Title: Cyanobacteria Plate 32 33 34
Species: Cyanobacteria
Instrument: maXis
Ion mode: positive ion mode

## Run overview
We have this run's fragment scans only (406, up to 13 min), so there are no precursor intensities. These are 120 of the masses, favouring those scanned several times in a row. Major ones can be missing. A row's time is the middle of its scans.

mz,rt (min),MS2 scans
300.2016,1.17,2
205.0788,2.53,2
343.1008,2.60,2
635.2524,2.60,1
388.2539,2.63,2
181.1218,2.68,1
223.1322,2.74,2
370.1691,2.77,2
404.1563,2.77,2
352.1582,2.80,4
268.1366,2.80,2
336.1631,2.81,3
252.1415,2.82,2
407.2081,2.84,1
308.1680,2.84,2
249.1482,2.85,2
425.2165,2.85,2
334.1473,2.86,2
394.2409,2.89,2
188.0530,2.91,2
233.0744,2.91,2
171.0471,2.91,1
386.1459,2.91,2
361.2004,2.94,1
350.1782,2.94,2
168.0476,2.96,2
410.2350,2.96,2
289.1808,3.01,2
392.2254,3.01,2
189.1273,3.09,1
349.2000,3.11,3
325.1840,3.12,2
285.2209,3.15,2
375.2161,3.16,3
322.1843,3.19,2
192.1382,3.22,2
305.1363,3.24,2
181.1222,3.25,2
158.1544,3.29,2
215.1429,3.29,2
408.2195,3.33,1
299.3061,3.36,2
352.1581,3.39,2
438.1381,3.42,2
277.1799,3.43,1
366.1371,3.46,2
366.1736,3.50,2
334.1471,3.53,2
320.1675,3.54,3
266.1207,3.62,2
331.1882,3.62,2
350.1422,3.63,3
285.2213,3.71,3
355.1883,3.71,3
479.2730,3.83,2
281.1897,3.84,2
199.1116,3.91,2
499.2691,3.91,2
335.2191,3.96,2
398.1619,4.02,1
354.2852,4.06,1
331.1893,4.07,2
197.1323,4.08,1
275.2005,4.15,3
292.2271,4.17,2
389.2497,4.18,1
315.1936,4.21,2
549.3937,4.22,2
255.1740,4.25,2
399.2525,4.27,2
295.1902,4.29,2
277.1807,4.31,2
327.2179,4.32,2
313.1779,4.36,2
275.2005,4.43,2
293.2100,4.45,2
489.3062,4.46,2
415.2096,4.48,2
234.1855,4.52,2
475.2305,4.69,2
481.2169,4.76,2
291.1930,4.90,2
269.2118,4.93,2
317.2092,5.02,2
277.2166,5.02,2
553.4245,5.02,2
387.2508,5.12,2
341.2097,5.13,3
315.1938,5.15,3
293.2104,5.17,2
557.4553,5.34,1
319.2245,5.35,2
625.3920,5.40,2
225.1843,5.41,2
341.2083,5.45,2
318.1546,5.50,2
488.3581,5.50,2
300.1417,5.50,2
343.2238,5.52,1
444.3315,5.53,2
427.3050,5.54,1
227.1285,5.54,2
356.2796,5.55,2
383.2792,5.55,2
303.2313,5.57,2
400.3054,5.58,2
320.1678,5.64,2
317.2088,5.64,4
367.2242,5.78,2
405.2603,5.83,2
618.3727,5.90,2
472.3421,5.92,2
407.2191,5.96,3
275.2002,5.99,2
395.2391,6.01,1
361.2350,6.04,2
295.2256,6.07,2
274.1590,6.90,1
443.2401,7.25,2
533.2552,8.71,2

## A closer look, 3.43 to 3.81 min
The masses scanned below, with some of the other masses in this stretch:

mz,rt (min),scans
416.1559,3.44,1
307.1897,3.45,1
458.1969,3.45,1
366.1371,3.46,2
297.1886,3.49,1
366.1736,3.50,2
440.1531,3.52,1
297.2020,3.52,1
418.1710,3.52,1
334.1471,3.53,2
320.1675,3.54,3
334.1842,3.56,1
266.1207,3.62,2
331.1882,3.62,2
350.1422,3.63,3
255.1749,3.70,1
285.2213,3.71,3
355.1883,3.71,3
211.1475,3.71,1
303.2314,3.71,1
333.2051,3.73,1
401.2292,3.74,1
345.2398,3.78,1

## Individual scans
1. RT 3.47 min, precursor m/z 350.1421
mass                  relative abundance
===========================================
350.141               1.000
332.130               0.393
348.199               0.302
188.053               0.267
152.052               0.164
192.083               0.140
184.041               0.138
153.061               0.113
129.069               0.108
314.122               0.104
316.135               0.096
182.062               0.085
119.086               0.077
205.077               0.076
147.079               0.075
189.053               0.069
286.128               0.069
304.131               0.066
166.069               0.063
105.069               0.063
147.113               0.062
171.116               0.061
Best ion formula, uncertain: C18H24NO4S+. Confidence 0.62.
Peak formulas, by exact mass: 350.141: C18H24NO4S+ precursor; 332.130: C18H22NO3S+ (loss of H2O); 314.122: C18H20NO2S+ (loss of 2 H2O); 192.083: C11H14NS+; 188.053: C11H10NS+; 182.062: C9H12NOS+; 171.116: C13H15+; 166.069: C9H12NS+; 153.061: C8H11NS+•; 152.052: C8H10NS+; 147.079: C10H11O+; 129.069: C10H9+; 119.086: C9H11+; 105.069: C8H9+
Possible structures for C18H23NO4S [M+H]+ (probability): Estrone sulfamate, CC12CCC3c4ccc(OS(N)(=O)=O)cc4CCC3C1CCC2=O, p=18%; CC12CCC3C(=CCc4cc(OS(N)(=O)=O)ccc43)C1CCC2O, p=4%; not listed, p=78%

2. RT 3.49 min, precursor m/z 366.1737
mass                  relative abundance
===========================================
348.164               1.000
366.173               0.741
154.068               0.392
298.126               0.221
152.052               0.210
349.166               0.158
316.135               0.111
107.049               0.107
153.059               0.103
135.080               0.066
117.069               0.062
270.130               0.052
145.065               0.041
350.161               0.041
Best ion formula, uncertain: C19H28NO4S+. Confidence 0.51.
Peak formulas, by exact mass: 366.173: C19H28NO4S+ precursor; 348.164: C19H26NO3S+ (loss of H2O); 316.135: C18H22NO2S+; 298.126: C18H20NOS+; 270.130: C17H20NS+; 154.068: C8H12NS+; 152.052: C8H10NS+; 145.065: C10H9O+; 135.080: C9H11O+; 107.049: C7H7O+

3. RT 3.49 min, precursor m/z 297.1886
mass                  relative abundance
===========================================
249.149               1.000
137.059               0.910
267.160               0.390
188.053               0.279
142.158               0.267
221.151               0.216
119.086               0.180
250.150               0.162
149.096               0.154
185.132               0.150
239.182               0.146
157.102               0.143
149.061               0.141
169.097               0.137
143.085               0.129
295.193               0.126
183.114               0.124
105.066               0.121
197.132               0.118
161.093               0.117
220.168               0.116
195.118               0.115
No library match. No confident formula. Fragments with one fitting formula: 119.086 C9H11+.

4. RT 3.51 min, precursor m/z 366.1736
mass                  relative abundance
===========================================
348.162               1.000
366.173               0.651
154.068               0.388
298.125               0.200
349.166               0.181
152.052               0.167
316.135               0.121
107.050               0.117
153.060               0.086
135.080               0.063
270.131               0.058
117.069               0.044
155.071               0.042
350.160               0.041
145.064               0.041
Best ion formula, uncertain: C19H28NO4S+. Confidence 0.51.
Peak formulas, by exact mass: 366.173: C19H28NO4S+ precursor; 348.162: C19H26NO3S+ (loss of H2O); 316.135: C18H22NO2S+; 298.125: C18H20NOS+; 270.131: C17H20NS+; 154.068: C8H12NS+; 152.052: C8H10NS+; 145.064: C10H9O+; 135.080: C9H11O+; 117.069: C9H9+; 107.050: C7H7O+

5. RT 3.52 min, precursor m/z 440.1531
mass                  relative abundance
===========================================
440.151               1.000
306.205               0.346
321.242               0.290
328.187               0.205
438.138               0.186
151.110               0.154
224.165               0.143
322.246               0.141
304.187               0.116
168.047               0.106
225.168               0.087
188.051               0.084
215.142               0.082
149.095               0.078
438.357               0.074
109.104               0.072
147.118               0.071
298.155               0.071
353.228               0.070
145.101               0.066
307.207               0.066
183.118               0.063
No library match. No confident formula. Fragments with one fitting formula: 147.118 C11H15+.

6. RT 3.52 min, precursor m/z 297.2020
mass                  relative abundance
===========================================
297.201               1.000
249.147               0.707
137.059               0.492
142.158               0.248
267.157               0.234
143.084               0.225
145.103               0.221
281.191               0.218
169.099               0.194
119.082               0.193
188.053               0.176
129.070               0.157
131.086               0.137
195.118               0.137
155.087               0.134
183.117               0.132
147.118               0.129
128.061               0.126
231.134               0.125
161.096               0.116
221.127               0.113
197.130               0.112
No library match. No confident formula.

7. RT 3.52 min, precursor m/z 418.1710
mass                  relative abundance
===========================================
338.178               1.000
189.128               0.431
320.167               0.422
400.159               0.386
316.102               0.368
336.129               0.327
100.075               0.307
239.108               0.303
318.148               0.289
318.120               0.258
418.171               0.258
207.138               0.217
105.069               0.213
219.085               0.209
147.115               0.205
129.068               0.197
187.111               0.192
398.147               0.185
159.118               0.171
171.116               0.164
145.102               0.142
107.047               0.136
Best ion formula, uncertain: C24H30Cl2NO+. Confidence 0.60.
Peak formulas, by exact mass: 418.171: C24H30Cl2NO+ precursor; 400.159: C24H28Cl2N+ (loss of H2O); 338.178: C23H27Cl+•; 336.129: C19H24Cl2N+ (loss of C5H6O); 239.108: C13H18ClNO+•; 189.128: C13H17O+; 187.111: C13H15O+; 171.116: C13H15+; 105.069: C8H9+; 100.075: C5H10NO+
Possible structures for C24H29Cl2NO [M+H]+ (probability): Cc1cccc2c1CCC(CN1CCC(c3c(Cl)cccc3Cl)CC1)CC2O, p=38%; not listed, p=62%

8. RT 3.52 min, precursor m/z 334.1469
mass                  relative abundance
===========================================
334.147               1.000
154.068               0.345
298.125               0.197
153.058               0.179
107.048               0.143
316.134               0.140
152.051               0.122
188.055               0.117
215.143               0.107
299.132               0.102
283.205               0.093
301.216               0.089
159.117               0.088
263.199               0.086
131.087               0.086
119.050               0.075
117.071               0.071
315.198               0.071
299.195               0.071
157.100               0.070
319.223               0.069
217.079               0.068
Likely formula C18H23NO3S ([M+H]+, ion C18H24NO3S+). Confidence 0.87.
Peak formulas, by exact mass: 334.147: C18H24NO3S+ precursor; 316.134: C18H22NO2S+ (loss of H2O); 299.132: C18H21NOS+•; 298.125: C18H20NOS+ (loss of 2 H2O); 215.143: C15H19O+; 159.117: C12H15+; 154.068: C8H12NS+; 153.058: C5H13O3S+; 119.050: C8H7O+; 117.071: C9H9+
Possible structures for C18H23NO3S [M+H]+ (probability): ciglitazone, CC1(COc2ccc(CC3SC(=O)N=C3O)cc2)CCCCC1, p=34%; not listed, p=66%

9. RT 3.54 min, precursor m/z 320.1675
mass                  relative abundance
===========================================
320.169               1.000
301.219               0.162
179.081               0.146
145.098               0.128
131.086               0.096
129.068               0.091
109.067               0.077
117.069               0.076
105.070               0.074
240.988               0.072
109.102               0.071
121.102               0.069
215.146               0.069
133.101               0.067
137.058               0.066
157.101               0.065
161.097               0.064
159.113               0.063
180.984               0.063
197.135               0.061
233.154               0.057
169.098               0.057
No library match. No confident formula. Fragments with one fitting formula: 157.101 C12H13+, 131.086 C10H11+, 121.102 C9H13+, 117.069 C9H9+, 109.102 C8H13+, 105.070 C8H9+.

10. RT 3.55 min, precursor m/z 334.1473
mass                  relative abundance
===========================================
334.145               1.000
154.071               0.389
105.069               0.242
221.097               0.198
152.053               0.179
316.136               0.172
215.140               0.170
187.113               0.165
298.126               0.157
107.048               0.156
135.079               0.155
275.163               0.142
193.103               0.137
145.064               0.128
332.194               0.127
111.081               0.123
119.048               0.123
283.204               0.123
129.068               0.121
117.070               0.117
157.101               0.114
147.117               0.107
Best ion formula, uncertain: C18H24NO3S+. Confidence 0.87.
Peak formulas, by exact mass: 334.145: C18H24NO3S+ precursor; 316.136: C18H22NO2S+ (loss of H2O); 298.126: C18H20NOS+ (loss of 2 H2O); 275.163: C17H23O3+ (loss of CHNS); 221.097: C16H13O+; 193.103: C12H17S+; 187.113: C13H15O+; 157.101: C12H13+; 152.053: C8H10NS+; 147.117: C11H15+; 145.064: C10H9O+; 119.048: C8H7O+; 117.070: C9H9+; 111.081: C7H11O+; 105.069: C8H9+
Possible structures for C18H23NO3S [M+H]+ (probability): ciglitazone, CC1(COc2ccc(CC3SC(=O)N=C3O)cc2)CCCCC1, p=34%; not listed, p=66%

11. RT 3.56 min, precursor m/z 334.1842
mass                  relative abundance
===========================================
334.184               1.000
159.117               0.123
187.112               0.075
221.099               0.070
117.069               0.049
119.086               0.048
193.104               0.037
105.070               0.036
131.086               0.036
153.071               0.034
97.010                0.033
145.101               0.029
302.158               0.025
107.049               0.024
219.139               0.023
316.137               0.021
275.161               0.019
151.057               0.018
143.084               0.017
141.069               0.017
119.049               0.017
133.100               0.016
Best ion formula, uncertain: C19H28NO2S+. Confidence 0.63.
Peak formulas, by exact mass: 334.184: C19H28NO2S+ precursor; 302.158: C18H24NOS+ (loss of CH4O); 221.099: C13H17OS+; 219.139: C14H19O2+; 193.104: C12H17S+; 187.112: C13H15O+; 159.117: C12H15+; 151.057: C9H11S+; 141.069: C11H9+; 131.086: C10H11+; 119.086: C9H11+; 119.049: C8H7O+; 117.069: C9H9+; 107.049: C7H7O+; 105.070: C8H9+; 97.010: C5H5S+

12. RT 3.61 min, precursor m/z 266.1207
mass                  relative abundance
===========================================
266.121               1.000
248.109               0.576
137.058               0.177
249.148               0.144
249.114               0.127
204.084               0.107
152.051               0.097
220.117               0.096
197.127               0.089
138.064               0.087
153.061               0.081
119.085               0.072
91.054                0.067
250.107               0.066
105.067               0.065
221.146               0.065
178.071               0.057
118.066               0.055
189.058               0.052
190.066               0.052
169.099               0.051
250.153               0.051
Best ion formula, uncertain: C14H20NO2S+. A better scan would help confirm this.

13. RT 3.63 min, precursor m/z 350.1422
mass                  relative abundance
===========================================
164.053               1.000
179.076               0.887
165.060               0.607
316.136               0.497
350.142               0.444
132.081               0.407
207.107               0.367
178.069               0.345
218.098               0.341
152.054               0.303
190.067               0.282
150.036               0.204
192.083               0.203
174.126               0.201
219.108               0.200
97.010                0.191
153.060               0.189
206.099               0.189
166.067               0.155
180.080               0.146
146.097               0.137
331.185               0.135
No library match. Candidate ion formulas, none certain: C18H24NO4S+ 0.78. If right, neutral C18H23NO4S, [M+H]+. Under C18H24NO4S+: fragments: 218.098 C13H16NS+, 206.099 C12H16NS+, 192.083 C11H14NS+, 190.067 C11H12NS+, 178.069 C10H12NS+, 174.126 C12H16N+, 164.053 C9H10NS+, 152.054 C8H10NS+, 150.036 C8H8NS+, 146.097 C10H12N+, 132.081 C9H10N+, 97.010 C5H5S+. Precursor loses C5H8O4 to 218.098.

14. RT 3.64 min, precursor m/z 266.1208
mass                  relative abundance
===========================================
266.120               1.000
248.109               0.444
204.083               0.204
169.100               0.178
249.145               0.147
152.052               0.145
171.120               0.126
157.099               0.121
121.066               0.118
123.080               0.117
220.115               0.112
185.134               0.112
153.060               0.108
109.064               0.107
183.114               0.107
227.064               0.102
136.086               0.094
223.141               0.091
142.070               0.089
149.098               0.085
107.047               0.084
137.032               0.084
Likely formula C14H19NO2S ([M+H]+, ion C14H20NO2S+).

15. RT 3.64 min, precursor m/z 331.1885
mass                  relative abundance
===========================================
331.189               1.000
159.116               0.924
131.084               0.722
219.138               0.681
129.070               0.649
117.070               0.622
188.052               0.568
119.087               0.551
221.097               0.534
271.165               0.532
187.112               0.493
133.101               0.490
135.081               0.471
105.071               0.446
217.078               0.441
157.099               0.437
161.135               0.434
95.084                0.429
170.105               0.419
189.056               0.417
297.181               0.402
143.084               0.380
Best ion formula, uncertain: C18H28NaO4+. A better scan would help confirm this.

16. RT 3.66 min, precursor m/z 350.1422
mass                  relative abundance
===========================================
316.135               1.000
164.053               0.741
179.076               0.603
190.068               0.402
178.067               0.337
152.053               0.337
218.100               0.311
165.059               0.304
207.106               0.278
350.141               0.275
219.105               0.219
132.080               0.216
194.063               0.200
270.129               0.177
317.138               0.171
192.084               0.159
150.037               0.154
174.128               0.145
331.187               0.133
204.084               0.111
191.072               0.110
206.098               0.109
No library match. Candidate ion formulas, none certain: C18H24NO4S+ 0.78. If right, neutral C18H23NO4S, [M+H]+. Under C18H24NO4S+: assigned product ions: 219.105 C10H19O3S+, 218.100 C13H16NS+, 207.106 C9H19O3S+, 204.084 C12H14NS+, 194.063 C10H12NOS+, 192.084 C11H14NS+, 190.068 C11H12NS+, 178.067 C10H12NS+, 174.128 C12H16N+, 164.053 C9H10NS+, 152.053 C8H10NS+, 150.037 C8H8NS+, 132.080 C9H10N+. Precursor loses C5H8O4 to 218.100, C6H10O4 to 204.084.

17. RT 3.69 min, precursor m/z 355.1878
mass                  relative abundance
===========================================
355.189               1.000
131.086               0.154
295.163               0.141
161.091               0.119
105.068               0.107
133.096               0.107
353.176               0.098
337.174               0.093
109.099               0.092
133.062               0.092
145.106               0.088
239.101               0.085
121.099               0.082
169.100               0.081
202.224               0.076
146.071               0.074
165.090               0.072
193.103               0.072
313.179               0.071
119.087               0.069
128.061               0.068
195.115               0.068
Best ion formula, uncertain: C20H28NaO4+. A better scan would help confirm this.

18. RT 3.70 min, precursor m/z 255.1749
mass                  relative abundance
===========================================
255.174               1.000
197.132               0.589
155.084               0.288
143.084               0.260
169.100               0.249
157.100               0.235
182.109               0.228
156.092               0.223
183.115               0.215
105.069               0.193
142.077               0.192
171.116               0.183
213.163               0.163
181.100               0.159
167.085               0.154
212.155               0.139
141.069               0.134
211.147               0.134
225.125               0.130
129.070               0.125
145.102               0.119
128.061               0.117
Composition C18H23O+; not identified further. Confidence 0.99.
Peak formulas, by exact mass: 255.174: C18H23O+ precursor; 213.163: C16H21+ (loss of C2H2O); 212.155: C16H20+•; 211.147: C16H19+ (loss of C2H4O); 197.132: C15H17+ (loss of C3H6O); 183.115: C14H15+ (loss of C4H8O); 182.109: C14H14+•; 181.100: C14H13+ (loss of C4H10O); 171.116: C13H15+ (loss of C5H8O); 169.100: C13H13+ (loss of C5H10O); 167.085: C13H11+ (loss of C5H12O); 142.077: C11H10+•; 141.069: C11H9+; 129.070: C10H9+; 105.069: C8H9+

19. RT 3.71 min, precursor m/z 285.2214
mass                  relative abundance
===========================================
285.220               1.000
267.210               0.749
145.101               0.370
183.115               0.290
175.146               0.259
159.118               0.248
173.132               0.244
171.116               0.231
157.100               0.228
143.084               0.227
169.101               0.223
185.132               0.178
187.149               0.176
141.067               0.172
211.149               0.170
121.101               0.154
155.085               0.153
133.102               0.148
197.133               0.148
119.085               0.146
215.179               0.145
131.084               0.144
Tentatively the lipid FA 20:5 (C20H30O2, [M+H-H2O]+). Confidence 0.65.
Peak formulas, by exact mass: 285.220: C20H29O+ precursor; 267.210: C20H27+ (loss of H2O); 215.179: C16H23+ (loss of C4H6O); 211.149: C16H19+ (loss of C4H10O); 197.133: C15H17+ (loss of C5H12O); 187.149: C14H19+ (loss of C6H10O); 185.132: C14H17+; 173.132: C13H17+; 171.116: C13H15+; 169.101: C13H13+; 159.118: C12H15+; 157.100: C12H13+; 155.085: C12H11+; 121.101: C9H13+; 119.085: C9H11+

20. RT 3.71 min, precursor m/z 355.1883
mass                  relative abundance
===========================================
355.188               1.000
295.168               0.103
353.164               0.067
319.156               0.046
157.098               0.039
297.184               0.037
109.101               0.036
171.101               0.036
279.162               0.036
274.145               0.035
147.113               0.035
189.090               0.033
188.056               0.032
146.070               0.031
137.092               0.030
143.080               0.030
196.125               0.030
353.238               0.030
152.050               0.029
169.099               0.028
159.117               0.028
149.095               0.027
Best ion formula, uncertain: C20H28NaO4+. Confidence 0.83.
Peak formulas, by exact mass: 355.188: C20H28NaO4+ precursor; 295.168: C18H24NaO2+ (loss of C2H4O2); 196.125: C15H16+•; 189.090: C10H14NaO2+; 171.101: C9H15O3+; 159.117: C12H15+; 109.101: C8H13+
Possible structures for C20H28O4 [M+Na]+ (probability): CC1CCC2(CO)C(C(=O)O)=CCCC2C1(C)CCc1ccoc1, p=14%; not listed, p=86%

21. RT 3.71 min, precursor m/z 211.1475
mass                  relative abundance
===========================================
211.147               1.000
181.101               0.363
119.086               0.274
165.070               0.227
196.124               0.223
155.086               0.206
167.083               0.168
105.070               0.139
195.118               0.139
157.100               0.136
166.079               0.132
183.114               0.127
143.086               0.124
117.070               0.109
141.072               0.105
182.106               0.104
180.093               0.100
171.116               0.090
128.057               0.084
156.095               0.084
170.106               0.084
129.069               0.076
Composition C16H19+; not identified further. Confidence 0.90.
Peak formulas, by exact mass: 211.147: C16H19+ precursor; 196.124: C15H16+•; 195.118: C15H15+ (loss of CH4); 181.101: C14H13+ (loss of C2H6); 171.116: C13H15+ (loss of C3H4); 155.086: C12H11+ (loss of C4H8); 143.086: C11H11+ (loss of C5H8); 129.069: C10H9+ (loss of C6H10); 119.086: C9H11+ (loss of C7H8); 117.070: C9H9+ (loss of C7H10); 105.070: C8H9+

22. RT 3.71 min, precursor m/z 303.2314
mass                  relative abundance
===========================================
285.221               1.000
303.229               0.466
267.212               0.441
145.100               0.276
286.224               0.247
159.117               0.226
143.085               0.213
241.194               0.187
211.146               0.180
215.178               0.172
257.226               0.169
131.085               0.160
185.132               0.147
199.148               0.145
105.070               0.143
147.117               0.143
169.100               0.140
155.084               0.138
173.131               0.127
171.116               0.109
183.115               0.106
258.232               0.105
Elutes with scan 19, and the two masses fit one molecule, C20H30O2, as [M+H-H2O]+ there and [M+H]+ here. The ion is then C20H31O2+.
Peak formulas, by exact mass: 303.229: C20H31O2+ precursor; 285.221: C20H29O+ (loss of H2O); 267.212: C20H27+ (loss of 2 H2O); 258.232: C19H30+•; 257.226: C19H29+ (loss of CH2O2); 241.194: C18H25+ (loss of C2H6O2); 215.178: C16H23+ (loss of C4H8O2); 199.148: C15H19+; 185.132: C14H17+; 173.131: C13H17+; 171.116: C13H15+; 159.117: C12H15+; 147.117: C11H15+; 143.085: C11H11+; 131.085: C10H11+; 105.070: C8H9+

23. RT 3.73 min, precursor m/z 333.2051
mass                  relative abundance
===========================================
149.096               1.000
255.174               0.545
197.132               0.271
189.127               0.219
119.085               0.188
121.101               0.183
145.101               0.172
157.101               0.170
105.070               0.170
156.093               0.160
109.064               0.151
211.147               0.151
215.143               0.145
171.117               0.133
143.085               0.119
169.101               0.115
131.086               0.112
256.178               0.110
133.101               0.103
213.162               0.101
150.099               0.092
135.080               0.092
Composition C20H29O4+; not identified further. Confidence 1.00.
Peak formulas, by exact mass: 255.174: C18H23O+ (loss of C2H6O3); 215.143: C15H19O+; 213.162: C16H21+; 211.147: C16H19+; 197.132: C15H17+; 189.127: C13H17O+; 171.117: C13H15+; 169.101: C13H13+; 157.101: C12H13+; 156.093: C12H12+•; 149.096: C10H13O+; 143.085: C11H11+; 135.080: C9H11O+; 131.086: C10H11+; 121.101: C9H13+; 119.085: C9H11+; 109.064: C7H9O+; 105.070: C8H9+

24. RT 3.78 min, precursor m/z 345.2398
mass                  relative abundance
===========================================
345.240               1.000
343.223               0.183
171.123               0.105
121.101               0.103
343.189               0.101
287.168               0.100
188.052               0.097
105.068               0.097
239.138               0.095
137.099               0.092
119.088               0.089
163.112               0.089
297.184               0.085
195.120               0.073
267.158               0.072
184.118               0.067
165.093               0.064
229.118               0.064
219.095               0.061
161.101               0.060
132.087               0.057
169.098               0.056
Best ion formula, uncertain: C20H34NaO3+.

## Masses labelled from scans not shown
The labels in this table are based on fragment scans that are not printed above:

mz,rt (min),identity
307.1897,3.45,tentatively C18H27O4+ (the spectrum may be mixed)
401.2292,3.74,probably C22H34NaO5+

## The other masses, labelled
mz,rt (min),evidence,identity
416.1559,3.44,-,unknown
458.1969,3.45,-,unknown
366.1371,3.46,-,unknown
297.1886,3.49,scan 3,unknown
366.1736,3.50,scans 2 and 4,tentatively C19H28NO4S+
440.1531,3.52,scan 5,unknown
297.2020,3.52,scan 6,unknown
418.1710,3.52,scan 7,tentatively C24H30Cl2NO+
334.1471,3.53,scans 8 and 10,probably C18H23NO3S [M+H]+
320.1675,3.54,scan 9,unknown
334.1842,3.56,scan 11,tentatively C19H28NO2S+
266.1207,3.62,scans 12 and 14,probably C14H19NO2S [M+H]+
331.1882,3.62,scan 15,tentatively C18H28NaO4+
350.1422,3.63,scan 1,tentatively C18H24NO4S+
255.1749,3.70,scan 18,C18H23O+
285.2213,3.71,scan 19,"tentatively FA 20:5, C20H30O2 [M+H-H2O]+"
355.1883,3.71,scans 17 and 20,tentatively C20H28NaO4+
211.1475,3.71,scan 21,C16H19+
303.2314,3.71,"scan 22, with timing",probably [M+H]+ of the molecule that gives 285.2213 (tentatively FA 20:5)
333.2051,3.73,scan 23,C20H29O4+
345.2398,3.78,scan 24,tentatively C20H34NaO3+

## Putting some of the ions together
- At 3.71 min, 2 masses probably come from one molecule, tentatively FA 20:5 (C20H30O2): 285.2213 [M+H-H2O]+ and 303.2314 [M+H]+.